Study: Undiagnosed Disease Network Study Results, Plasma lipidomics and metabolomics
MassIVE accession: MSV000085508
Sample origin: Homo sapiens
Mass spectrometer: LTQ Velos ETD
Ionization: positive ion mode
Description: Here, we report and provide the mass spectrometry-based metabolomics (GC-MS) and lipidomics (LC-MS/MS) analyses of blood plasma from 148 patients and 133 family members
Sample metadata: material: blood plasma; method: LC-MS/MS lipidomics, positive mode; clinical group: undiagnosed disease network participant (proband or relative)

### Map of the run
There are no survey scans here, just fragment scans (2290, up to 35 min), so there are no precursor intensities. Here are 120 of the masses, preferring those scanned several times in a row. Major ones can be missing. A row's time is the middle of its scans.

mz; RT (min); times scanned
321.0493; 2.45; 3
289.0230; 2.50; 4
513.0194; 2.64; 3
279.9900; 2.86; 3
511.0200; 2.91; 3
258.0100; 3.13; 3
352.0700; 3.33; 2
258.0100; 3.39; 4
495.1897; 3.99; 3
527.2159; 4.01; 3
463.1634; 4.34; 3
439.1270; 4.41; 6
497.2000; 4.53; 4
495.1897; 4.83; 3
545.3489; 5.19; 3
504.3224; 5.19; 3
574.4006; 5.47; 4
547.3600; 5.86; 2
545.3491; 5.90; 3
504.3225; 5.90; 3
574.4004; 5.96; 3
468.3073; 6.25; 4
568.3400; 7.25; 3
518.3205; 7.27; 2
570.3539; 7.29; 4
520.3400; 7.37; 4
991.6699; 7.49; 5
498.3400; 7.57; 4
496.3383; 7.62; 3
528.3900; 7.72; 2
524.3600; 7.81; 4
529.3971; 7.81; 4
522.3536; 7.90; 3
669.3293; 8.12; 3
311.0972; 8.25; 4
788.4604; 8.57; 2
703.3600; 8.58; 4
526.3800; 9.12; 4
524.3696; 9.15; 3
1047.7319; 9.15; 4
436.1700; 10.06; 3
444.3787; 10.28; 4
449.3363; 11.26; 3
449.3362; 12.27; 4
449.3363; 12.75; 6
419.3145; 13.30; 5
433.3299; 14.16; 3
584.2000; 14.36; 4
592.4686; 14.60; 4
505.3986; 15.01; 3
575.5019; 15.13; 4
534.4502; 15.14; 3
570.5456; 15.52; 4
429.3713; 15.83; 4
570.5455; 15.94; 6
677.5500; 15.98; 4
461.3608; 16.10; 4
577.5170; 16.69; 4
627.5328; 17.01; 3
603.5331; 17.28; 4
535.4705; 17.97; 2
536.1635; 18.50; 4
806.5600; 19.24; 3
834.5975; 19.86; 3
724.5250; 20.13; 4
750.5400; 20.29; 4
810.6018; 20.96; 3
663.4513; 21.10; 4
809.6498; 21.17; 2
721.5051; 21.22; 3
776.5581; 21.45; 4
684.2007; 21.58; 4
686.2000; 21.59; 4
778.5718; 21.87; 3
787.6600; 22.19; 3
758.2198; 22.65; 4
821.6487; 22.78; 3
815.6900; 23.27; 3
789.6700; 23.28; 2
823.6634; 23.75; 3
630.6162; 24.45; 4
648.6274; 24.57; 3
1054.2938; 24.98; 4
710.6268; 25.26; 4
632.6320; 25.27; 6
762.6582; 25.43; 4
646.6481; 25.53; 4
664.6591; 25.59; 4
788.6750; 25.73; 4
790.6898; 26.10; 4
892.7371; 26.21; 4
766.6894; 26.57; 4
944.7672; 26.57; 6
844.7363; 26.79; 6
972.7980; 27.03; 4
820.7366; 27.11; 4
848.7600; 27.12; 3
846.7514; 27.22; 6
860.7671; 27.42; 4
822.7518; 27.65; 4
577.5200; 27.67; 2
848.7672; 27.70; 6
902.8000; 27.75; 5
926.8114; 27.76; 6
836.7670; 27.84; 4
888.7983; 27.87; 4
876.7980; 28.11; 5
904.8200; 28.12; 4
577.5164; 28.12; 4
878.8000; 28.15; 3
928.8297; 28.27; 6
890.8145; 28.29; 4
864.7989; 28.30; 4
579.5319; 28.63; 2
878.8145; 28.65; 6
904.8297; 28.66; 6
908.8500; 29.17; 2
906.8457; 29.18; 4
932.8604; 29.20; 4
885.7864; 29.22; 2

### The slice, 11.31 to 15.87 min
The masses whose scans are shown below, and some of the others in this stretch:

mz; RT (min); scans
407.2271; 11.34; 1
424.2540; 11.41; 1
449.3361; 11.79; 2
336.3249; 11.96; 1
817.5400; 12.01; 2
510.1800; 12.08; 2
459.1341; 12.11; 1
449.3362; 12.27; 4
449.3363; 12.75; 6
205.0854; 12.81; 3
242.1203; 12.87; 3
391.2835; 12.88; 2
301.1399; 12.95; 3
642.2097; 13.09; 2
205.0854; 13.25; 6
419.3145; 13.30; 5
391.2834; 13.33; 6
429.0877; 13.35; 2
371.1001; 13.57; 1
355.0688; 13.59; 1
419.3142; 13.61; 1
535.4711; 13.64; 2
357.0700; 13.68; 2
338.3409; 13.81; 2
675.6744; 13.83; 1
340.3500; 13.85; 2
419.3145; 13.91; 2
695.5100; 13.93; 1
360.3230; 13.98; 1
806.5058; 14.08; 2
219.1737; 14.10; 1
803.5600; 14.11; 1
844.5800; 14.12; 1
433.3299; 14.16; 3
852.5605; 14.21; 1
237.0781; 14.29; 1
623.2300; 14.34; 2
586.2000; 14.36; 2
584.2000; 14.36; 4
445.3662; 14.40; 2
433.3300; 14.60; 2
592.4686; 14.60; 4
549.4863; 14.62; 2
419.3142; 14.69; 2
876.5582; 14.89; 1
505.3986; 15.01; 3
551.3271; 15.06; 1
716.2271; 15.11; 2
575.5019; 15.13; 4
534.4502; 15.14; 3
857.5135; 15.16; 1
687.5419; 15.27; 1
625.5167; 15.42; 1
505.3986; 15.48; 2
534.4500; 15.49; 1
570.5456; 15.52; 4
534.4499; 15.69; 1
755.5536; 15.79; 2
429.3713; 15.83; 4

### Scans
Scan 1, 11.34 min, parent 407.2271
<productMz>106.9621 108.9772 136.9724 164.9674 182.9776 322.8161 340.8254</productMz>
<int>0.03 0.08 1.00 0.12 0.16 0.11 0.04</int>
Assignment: Ion C20H39O4S2+, likely [M+H]+ of C20H38O4S2; structure open. (p = 0.97).
Chance of each structure for C20H38O4S2 [M+H]+:
  CCCCC(CC)COC(=O)CSSCC(=O)OCC(CC)CCCC 0.08
  CC(C)CCCCCOC(=O)CSSCC(=O)OCCCCCC(C)C 0.05
  CCCCCCCCCCCCCCCCOC(=O)CSSCC(=O)O (in silico) 0.04
  CC(C)CCC(C)COC(=O)CSSCC(=O)OCC(C)CCC(C)C 0.03
  CCCCC(CCC)OC(=O)CSSCC(=O)OC(CCC)CCCC 0.03
  other 0.77
Assigned peaks:
  108.9772 C2H5OS2+
  136.9724 C3H5O2S2+
  164.9674 C4H5O3S2+
  182.9776 C4H7O4S2+

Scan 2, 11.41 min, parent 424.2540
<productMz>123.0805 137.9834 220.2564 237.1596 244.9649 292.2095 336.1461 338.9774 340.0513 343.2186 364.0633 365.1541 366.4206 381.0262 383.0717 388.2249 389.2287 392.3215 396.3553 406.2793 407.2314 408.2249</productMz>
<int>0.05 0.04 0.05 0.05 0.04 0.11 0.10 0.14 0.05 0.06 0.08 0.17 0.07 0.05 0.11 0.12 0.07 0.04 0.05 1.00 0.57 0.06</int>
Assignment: Comes out with scan 1, and together they fit one molecule, C20H38O4S2, as [M+H]+ there and [M+NH4]+ here. So this ion is probably C20H42NO4S2+.

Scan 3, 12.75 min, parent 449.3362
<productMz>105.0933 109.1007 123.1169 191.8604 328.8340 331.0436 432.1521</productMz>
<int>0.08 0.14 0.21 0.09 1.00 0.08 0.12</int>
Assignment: Tentative composition C26H45N2O4+. This scan alone may not settle the call.

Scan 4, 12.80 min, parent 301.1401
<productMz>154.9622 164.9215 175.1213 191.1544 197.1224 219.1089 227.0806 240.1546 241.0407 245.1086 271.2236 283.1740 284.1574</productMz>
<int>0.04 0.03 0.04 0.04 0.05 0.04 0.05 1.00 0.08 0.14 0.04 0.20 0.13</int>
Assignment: Tentative composition C16H22NaO4+. This scan alone may not settle the call.

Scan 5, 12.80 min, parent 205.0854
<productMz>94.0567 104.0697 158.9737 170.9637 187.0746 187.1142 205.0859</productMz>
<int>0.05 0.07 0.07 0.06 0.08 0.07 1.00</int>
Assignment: Tentative composition C12H13O3+.

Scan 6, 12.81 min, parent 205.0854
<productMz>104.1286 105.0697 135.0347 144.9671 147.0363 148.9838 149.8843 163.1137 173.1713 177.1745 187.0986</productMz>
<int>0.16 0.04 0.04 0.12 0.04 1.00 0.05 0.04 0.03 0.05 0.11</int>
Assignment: Tentative composition C12H13O3+. This scan alone may not settle the call. Some main peaks are unassigned, so the spectrum may be mixed.

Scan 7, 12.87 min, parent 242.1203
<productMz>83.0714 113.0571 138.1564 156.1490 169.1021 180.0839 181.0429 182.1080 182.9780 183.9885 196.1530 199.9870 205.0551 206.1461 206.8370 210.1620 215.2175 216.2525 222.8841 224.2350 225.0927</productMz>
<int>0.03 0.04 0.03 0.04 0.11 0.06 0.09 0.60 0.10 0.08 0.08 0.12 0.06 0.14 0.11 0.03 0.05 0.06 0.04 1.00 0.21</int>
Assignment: Tentative composition C12H20NO2S+. This scan alone may not settle the call. Some main peaks are unassigned, so the spectrum may be mixed.

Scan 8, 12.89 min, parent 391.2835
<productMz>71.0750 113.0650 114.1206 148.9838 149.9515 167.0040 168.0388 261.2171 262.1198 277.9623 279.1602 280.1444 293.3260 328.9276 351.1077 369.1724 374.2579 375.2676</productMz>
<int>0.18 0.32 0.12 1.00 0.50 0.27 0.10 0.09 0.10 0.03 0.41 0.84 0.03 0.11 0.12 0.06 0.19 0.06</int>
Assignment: Composition C24H39O4+; not identified further. This scan alone may not settle the call. Some main peaks are unassigned, so the spectrum may be mixed.

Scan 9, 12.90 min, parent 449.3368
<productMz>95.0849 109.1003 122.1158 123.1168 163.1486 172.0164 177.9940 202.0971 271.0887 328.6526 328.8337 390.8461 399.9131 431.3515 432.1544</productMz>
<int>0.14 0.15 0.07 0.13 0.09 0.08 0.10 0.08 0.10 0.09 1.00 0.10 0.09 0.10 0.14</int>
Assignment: Tentative composition C26H45N2O4+. This scan alone may not settle the call.

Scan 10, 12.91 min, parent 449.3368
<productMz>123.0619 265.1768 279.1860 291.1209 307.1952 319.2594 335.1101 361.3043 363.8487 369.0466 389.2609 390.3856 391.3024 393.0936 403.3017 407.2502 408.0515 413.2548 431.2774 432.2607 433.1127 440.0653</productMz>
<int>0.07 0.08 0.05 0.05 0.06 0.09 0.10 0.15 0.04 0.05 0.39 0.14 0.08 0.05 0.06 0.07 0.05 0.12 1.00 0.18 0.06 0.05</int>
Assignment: Tentative composition C26H45N2O4+. This scan alone may not settle the call. Some main peaks are unassigned, so the spectrum may be mixed.

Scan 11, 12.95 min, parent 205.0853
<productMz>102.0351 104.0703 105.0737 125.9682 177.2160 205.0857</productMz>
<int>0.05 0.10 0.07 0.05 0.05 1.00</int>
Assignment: Tentative composition C12H13O3+. This scan alone may not settle the call.

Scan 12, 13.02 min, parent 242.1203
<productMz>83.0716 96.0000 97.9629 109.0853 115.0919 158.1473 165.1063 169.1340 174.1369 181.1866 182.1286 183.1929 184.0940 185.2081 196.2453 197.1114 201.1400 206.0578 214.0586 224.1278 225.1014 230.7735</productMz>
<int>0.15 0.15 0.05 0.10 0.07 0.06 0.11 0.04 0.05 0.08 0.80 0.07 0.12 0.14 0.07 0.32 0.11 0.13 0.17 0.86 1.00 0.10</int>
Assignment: Tentative composition C12H20NO2S+. This scan alone may not settle the call. Some main peaks are unassigned, so the spectrum may be mixed.

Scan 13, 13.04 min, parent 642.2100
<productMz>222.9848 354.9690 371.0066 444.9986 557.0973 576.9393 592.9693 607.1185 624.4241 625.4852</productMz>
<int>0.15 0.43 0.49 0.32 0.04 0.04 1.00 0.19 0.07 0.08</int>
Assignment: Likely siloxane background ion. This scan alone may not settle the call. (p = 0.93)

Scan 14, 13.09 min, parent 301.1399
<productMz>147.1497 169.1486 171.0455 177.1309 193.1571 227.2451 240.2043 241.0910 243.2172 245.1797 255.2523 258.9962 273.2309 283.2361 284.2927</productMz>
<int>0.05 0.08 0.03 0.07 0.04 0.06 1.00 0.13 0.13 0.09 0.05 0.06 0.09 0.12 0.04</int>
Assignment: Composition C16H22NaO4+; not identified further. Another ion of the same compound would help confirm this.

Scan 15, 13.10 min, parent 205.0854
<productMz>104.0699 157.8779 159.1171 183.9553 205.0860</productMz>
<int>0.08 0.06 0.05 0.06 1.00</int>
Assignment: Tentative composition C12H13O3+.

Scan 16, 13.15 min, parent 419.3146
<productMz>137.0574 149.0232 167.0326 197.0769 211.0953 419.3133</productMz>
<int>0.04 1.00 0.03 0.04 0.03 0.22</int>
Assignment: Ion C26H43O4+, likely [M+H]+ of C26H42O4; structure open. (p = 0.81). Likely class: Benzene and substituted derivatives.
Chance of each structure for C26H42O4 [M+H]+:
  Diisononyl phthalate, CC(C)CCCCCCOC(=O)c1ccccc1C(=O)OCCCCCCC(C)C 0.12
  CCCCC(C)COC(=O)c1ccccc1C(=O)OCCC(C)CC(C)CCCC 0.08
  Dinonyl phthalate, CCCCCCCCCOC(=O)c1ccccc1C(=O)OCCCCCCCCC 0.07
  Octyl decyl phthalate, CCCCCCCCCCOC(=O)c1ccccc1C(=O)OCCCCCCCC 0.06
  1-O-heptyl 2-O-(9-methyldecyl) benzene-1,2-dicarboxylate, CCCCCCCOC(=O)c1ccccc1C(=O)OCCCCCCCCC(C)C 0.04
  other 0.63
Assigned peaks:
  149.0232 C8H5O3+
  419.3133 precursor

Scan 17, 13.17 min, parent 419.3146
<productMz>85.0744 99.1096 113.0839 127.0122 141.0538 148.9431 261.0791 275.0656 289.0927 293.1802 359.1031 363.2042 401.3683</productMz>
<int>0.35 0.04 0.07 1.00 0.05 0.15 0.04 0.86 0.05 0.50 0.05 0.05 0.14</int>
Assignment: Composition C26H43O4+; not identified further. This scan alone may not settle the call. Some main peaks are unassigned, so the spectrum may be mixed.

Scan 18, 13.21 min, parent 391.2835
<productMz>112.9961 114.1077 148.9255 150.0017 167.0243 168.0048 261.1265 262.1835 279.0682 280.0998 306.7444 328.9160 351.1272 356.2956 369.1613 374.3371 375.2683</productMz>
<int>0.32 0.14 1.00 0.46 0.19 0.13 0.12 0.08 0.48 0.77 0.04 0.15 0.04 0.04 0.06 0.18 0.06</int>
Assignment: Composition C24H39O4+; not identified further. This scan alone may not settle the call. Some main peaks are unassigned, so the spectrum may be mixed.

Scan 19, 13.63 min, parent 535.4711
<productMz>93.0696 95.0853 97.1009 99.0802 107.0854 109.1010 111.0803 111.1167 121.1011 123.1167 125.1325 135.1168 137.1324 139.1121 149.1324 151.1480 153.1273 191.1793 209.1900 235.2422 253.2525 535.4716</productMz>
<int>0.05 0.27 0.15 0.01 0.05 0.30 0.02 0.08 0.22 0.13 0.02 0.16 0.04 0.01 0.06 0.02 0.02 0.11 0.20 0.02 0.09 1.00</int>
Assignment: Composition C34H63O4+; not identified further. (p = 0.95). Likely class: Glycerolipids.
Assigned peaks:
  93.0696 C7H9+
  95.0853 C7H11+
  97.1009 C7H13+
  99.0802 C6H11O+
  107.0854 C8H11+
  109.1010 C8H13+
  111.0803 C7H11O+
  111.1167 C8H15+
  121.1011 C9H13+
  123.1167 C9H15+
  125.1325 C9H17+
  135.1168 C10H15+
  137.1324 C10H17+
  139.1121 C9H15O+
  149.1324 C11H17+
  151.1480 C11H19+
  153.1273 C10H17O+
  191.1793 C14H23+
  209.1900 C14H25O+
  235.2422 C17H31+
  253.2525 C17H33O+
  535.4716 precursor

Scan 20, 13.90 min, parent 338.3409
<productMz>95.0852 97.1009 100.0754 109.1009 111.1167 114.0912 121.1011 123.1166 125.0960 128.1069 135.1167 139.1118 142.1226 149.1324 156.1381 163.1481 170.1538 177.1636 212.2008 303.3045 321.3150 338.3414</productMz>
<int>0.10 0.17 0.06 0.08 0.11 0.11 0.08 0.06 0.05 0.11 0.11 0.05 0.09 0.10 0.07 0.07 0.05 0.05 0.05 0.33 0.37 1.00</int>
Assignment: Lipid FA 22:1 amide (C22H43NO, [M+H]+), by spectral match. The chain is known only by its carbons and double bonds. Compound class: fatty acid amide.
Assigned peaks:
  97.1009 C7H13+
  109.1009 C8H13+
  111.1167 C8H15+
  114.0912 C6H12NO+
  121.1011 C9H13+
  123.1166 C9H15+
  128.1069 C7H14NO+
  135.1167 C10H15+
  139.1118 C9H15O+
  142.1226 C8H16NO+
  149.1324 C11H17+
  156.1381 C9H18NO+
  163.1481 C12H19+
  170.1538 C10H20NO+
  177.1636 C13H21+
  212.2008 C13H26NO+
  303.3045 C22H39+ (loss of H2O + NH3)
  321.3150 C22H41O+ (loss of NH3)
  338.3414 precursor

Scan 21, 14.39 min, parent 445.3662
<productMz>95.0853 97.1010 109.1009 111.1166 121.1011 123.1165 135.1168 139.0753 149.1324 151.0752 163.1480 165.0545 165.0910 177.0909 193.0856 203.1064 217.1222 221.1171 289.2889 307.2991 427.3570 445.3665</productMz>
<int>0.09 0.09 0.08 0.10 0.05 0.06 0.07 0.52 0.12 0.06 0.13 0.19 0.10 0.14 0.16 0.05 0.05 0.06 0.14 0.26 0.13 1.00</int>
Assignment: Composition C29H49O3+; not identified further. (p = 0.91).
Assigned peaks:
  95.0853 C7H11+
  97.1010 C7H13+
  109.1009 C8H13+
  111.1166 C8H15+
  121.1011 C9H13+
  123.1165 C9H15+
  135.1168 C10H15+
  139.0753 C8H11O2+
  149.1324 C11H17+
  151.0752 C9H11O2+
  163.1480 C12H19+
  165.0545 C9H9O3+
  165.0910 C10H13O2+
  177.0909 C11H13O2+
  193.0856 C11H13O3+
  203.1064 C13H15O2+
  217.1222 C14H17O2+
  221.1171 C13H17O3+
  289.2889 C21H37+
  307.2991 C21H39O+
  427.3570 C29H47O2+ (loss of H2O)
  445.3665 precursor

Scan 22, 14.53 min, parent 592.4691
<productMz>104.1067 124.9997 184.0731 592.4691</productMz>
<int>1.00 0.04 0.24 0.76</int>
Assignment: Lipid LPC O-24:1 (C32H66NO6P, [M+H]+); chains and positions are not fixed. (p = 0.94).
Assigned peaks:
  104.1067 C5H14NO+
  124.9997 C2H6O4P+
  184.0731 C5H15NO4P+
  592.4691 precursor

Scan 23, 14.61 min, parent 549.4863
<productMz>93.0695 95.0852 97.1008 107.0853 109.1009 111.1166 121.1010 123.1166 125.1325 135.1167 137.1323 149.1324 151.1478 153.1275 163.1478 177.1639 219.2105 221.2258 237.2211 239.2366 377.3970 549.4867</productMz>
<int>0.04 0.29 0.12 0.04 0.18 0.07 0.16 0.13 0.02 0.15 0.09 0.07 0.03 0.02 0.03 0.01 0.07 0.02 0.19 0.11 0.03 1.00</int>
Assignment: Ion C35H65O4+, likely [M+H-H2O]+ of C35H66O5; structure open. (p = 0.92). Likely class: Glycerolipids.
Assigned peaks:
  93.0695 C7H9+
  95.0852 C7H11+
  97.1008 C7H13+
  107.0853 C8H11+
  109.1009 C8H13+
  111.1166 C8H15+
  121.1010 C9H13+
  123.1166 C9H15+
  125.1325 C9H17+
  135.1167 C10H15+
  137.1323 C10H17+
  149.1324 C11H17+
  151.1478 C11H19+
  153.1275 C10H17O+
  163.1478 C12H19+
  177.1639 C13H21+
  219.2105 C16H27+
  221.2258 C16H29+
  237.2211 C16H29O+
  239.2366 C16H31O+
  549.4867 precursor

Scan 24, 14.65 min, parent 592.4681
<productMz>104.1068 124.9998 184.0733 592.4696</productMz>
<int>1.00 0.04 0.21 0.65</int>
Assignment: Lipid LPC O-24:1 (C32H66NO6P, [M+H]+); chains and positions are not fixed. (p = 0.94).
Assigned peaks:
  104.1068 C5H14NO+
  184.0733 C5H15NO4P+
  592.4696 precursor

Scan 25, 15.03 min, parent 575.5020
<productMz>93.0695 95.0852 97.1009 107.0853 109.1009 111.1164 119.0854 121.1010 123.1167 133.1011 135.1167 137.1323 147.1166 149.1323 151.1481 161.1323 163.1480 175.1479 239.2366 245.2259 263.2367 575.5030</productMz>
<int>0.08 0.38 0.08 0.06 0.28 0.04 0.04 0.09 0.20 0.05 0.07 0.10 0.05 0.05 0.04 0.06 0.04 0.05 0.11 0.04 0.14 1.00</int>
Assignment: Composition C37H67O4+; not identified further. (p = 0.99). Likely class: Glycerolipids.
Assigned peaks:
  93.0695 C7H9+
  95.0852 C7H11+
  97.1009 C7H13+
  107.0853 C8H11+
  109.1009 C8H13+
  111.1164 C8H15+
  119.0854 C9H11+
  121.1010 C9H13+
  123.1167 C9H15+
  133.1011 C10H13+
  135.1167 C10H15+
  137.1323 C10H17+
  147.1166 C11H15+
  149.1323 C11H17+
  151.1481 C11H19+
  161.1323 C12H17+
  163.1480 C12H19+
  175.1479 C13H19+
  239.2366 C16H31O+
  245.2259 C18H29+
  263.2367 C18H31O+
  575.5030 precursor

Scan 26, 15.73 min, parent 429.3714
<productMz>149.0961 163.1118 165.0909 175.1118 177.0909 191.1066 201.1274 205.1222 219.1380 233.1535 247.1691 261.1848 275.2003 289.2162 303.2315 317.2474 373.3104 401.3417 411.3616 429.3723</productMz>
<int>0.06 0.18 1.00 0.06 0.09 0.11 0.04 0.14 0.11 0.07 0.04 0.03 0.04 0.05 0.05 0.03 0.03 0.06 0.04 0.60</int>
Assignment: Composition C29H49O2+; not identified further. (p = 0.98). Likely class: Prenol lipids.
Assigned peaks:
  149.0961 C10H13O+
  163.1118 C11H15O+
  165.0909 C10H13O2+
  175.1118 C12H15O+
  177.0909 C11H13O2+
  191.1066 C12H15O2+
  205.1222 C13H17O2+
  219.1380 C14H19O2+
  233.1535 C15H21O2+
  247.1691 C16H23O2+
  275.2003 C18H27O2+
  289.2162 C19H29O2+
  303.2315 C20H31O2+
  401.3417 C27H45O2+ (loss of C2H4)
  411.3616 C29H47O+ (loss of H2O)
  429.3723 precursor

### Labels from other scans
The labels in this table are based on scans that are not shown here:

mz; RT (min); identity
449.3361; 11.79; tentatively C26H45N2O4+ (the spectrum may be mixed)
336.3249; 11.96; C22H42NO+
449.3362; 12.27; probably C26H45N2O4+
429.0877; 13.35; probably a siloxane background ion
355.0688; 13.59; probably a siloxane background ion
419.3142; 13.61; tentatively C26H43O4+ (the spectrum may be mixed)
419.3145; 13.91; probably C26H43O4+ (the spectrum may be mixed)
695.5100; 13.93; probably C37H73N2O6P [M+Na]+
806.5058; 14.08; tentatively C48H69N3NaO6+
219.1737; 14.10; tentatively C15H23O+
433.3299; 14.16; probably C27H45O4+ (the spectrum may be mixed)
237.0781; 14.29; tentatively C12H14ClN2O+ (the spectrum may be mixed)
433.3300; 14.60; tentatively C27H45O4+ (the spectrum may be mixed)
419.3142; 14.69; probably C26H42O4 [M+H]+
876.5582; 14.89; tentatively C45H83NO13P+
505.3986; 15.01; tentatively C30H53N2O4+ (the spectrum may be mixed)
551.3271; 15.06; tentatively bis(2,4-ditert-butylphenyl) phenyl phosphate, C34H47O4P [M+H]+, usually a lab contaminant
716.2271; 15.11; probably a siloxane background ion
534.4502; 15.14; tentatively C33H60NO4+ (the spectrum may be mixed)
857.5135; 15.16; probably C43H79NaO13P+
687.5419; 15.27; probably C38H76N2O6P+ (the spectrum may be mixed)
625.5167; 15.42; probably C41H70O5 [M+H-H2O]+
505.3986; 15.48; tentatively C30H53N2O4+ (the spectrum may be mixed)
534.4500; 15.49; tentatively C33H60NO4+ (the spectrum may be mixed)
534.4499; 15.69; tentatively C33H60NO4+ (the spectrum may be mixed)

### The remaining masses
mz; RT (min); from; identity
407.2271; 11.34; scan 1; probably C20H38O4S2 [M+H]+
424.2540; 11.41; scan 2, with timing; probably [M+NH4]+ of the molecule that gives 407.2271 (C20H38O4S2)
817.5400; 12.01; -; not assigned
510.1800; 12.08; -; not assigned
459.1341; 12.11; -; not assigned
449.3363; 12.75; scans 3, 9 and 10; tentatively C26H45N2O4+
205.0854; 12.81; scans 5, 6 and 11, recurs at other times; tentatively C12H13O3+ (perhaps background, or a peak's tail)
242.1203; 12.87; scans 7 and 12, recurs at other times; tentatively C12H20NO2S+ (the spectrum may be mixed) (perhaps background, or a peak's tail)
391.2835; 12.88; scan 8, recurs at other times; probably C24H39O4+ (the spectrum may be mixed) (perhaps background, or a peak's tail)
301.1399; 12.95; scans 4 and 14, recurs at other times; tentatively C16H22NaO4+ (perhaps background, or a peak's tail)
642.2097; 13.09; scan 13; probably a siloxane background ion
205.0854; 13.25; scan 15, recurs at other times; tentatively C12H13O3+ (perhaps background, or a peak's tail)
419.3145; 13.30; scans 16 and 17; probably C26H42O4 [M+H]+
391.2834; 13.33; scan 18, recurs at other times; probably C24H39O4+ (the spectrum may be mixed) (perhaps background, or a peak's tail)
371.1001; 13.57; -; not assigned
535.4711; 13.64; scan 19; C34H63O4+
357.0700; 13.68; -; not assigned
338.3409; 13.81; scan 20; putatively FA 22:1 amide, C22H43NO [M+H]+, usually a lab contaminant
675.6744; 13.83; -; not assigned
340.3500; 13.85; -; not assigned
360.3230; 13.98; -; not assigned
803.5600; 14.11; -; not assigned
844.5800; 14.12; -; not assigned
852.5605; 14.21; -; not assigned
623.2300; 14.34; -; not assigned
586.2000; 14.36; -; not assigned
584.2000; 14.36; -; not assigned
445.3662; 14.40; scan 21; C29H49O3+
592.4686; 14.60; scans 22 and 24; LPC O-24:1, C32H66NO6P [M+H]+
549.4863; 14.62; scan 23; probably C35H66O5 [M+H-H2O]+
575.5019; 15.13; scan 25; C37H67O4+
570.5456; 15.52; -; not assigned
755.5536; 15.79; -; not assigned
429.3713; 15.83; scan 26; C29H49O2+

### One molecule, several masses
- At 11.34 min, 2 masses probably come from one molecule, C20H38O4S2: 407.2271 [M+H]+ and 424.2540 [M+NH4]+.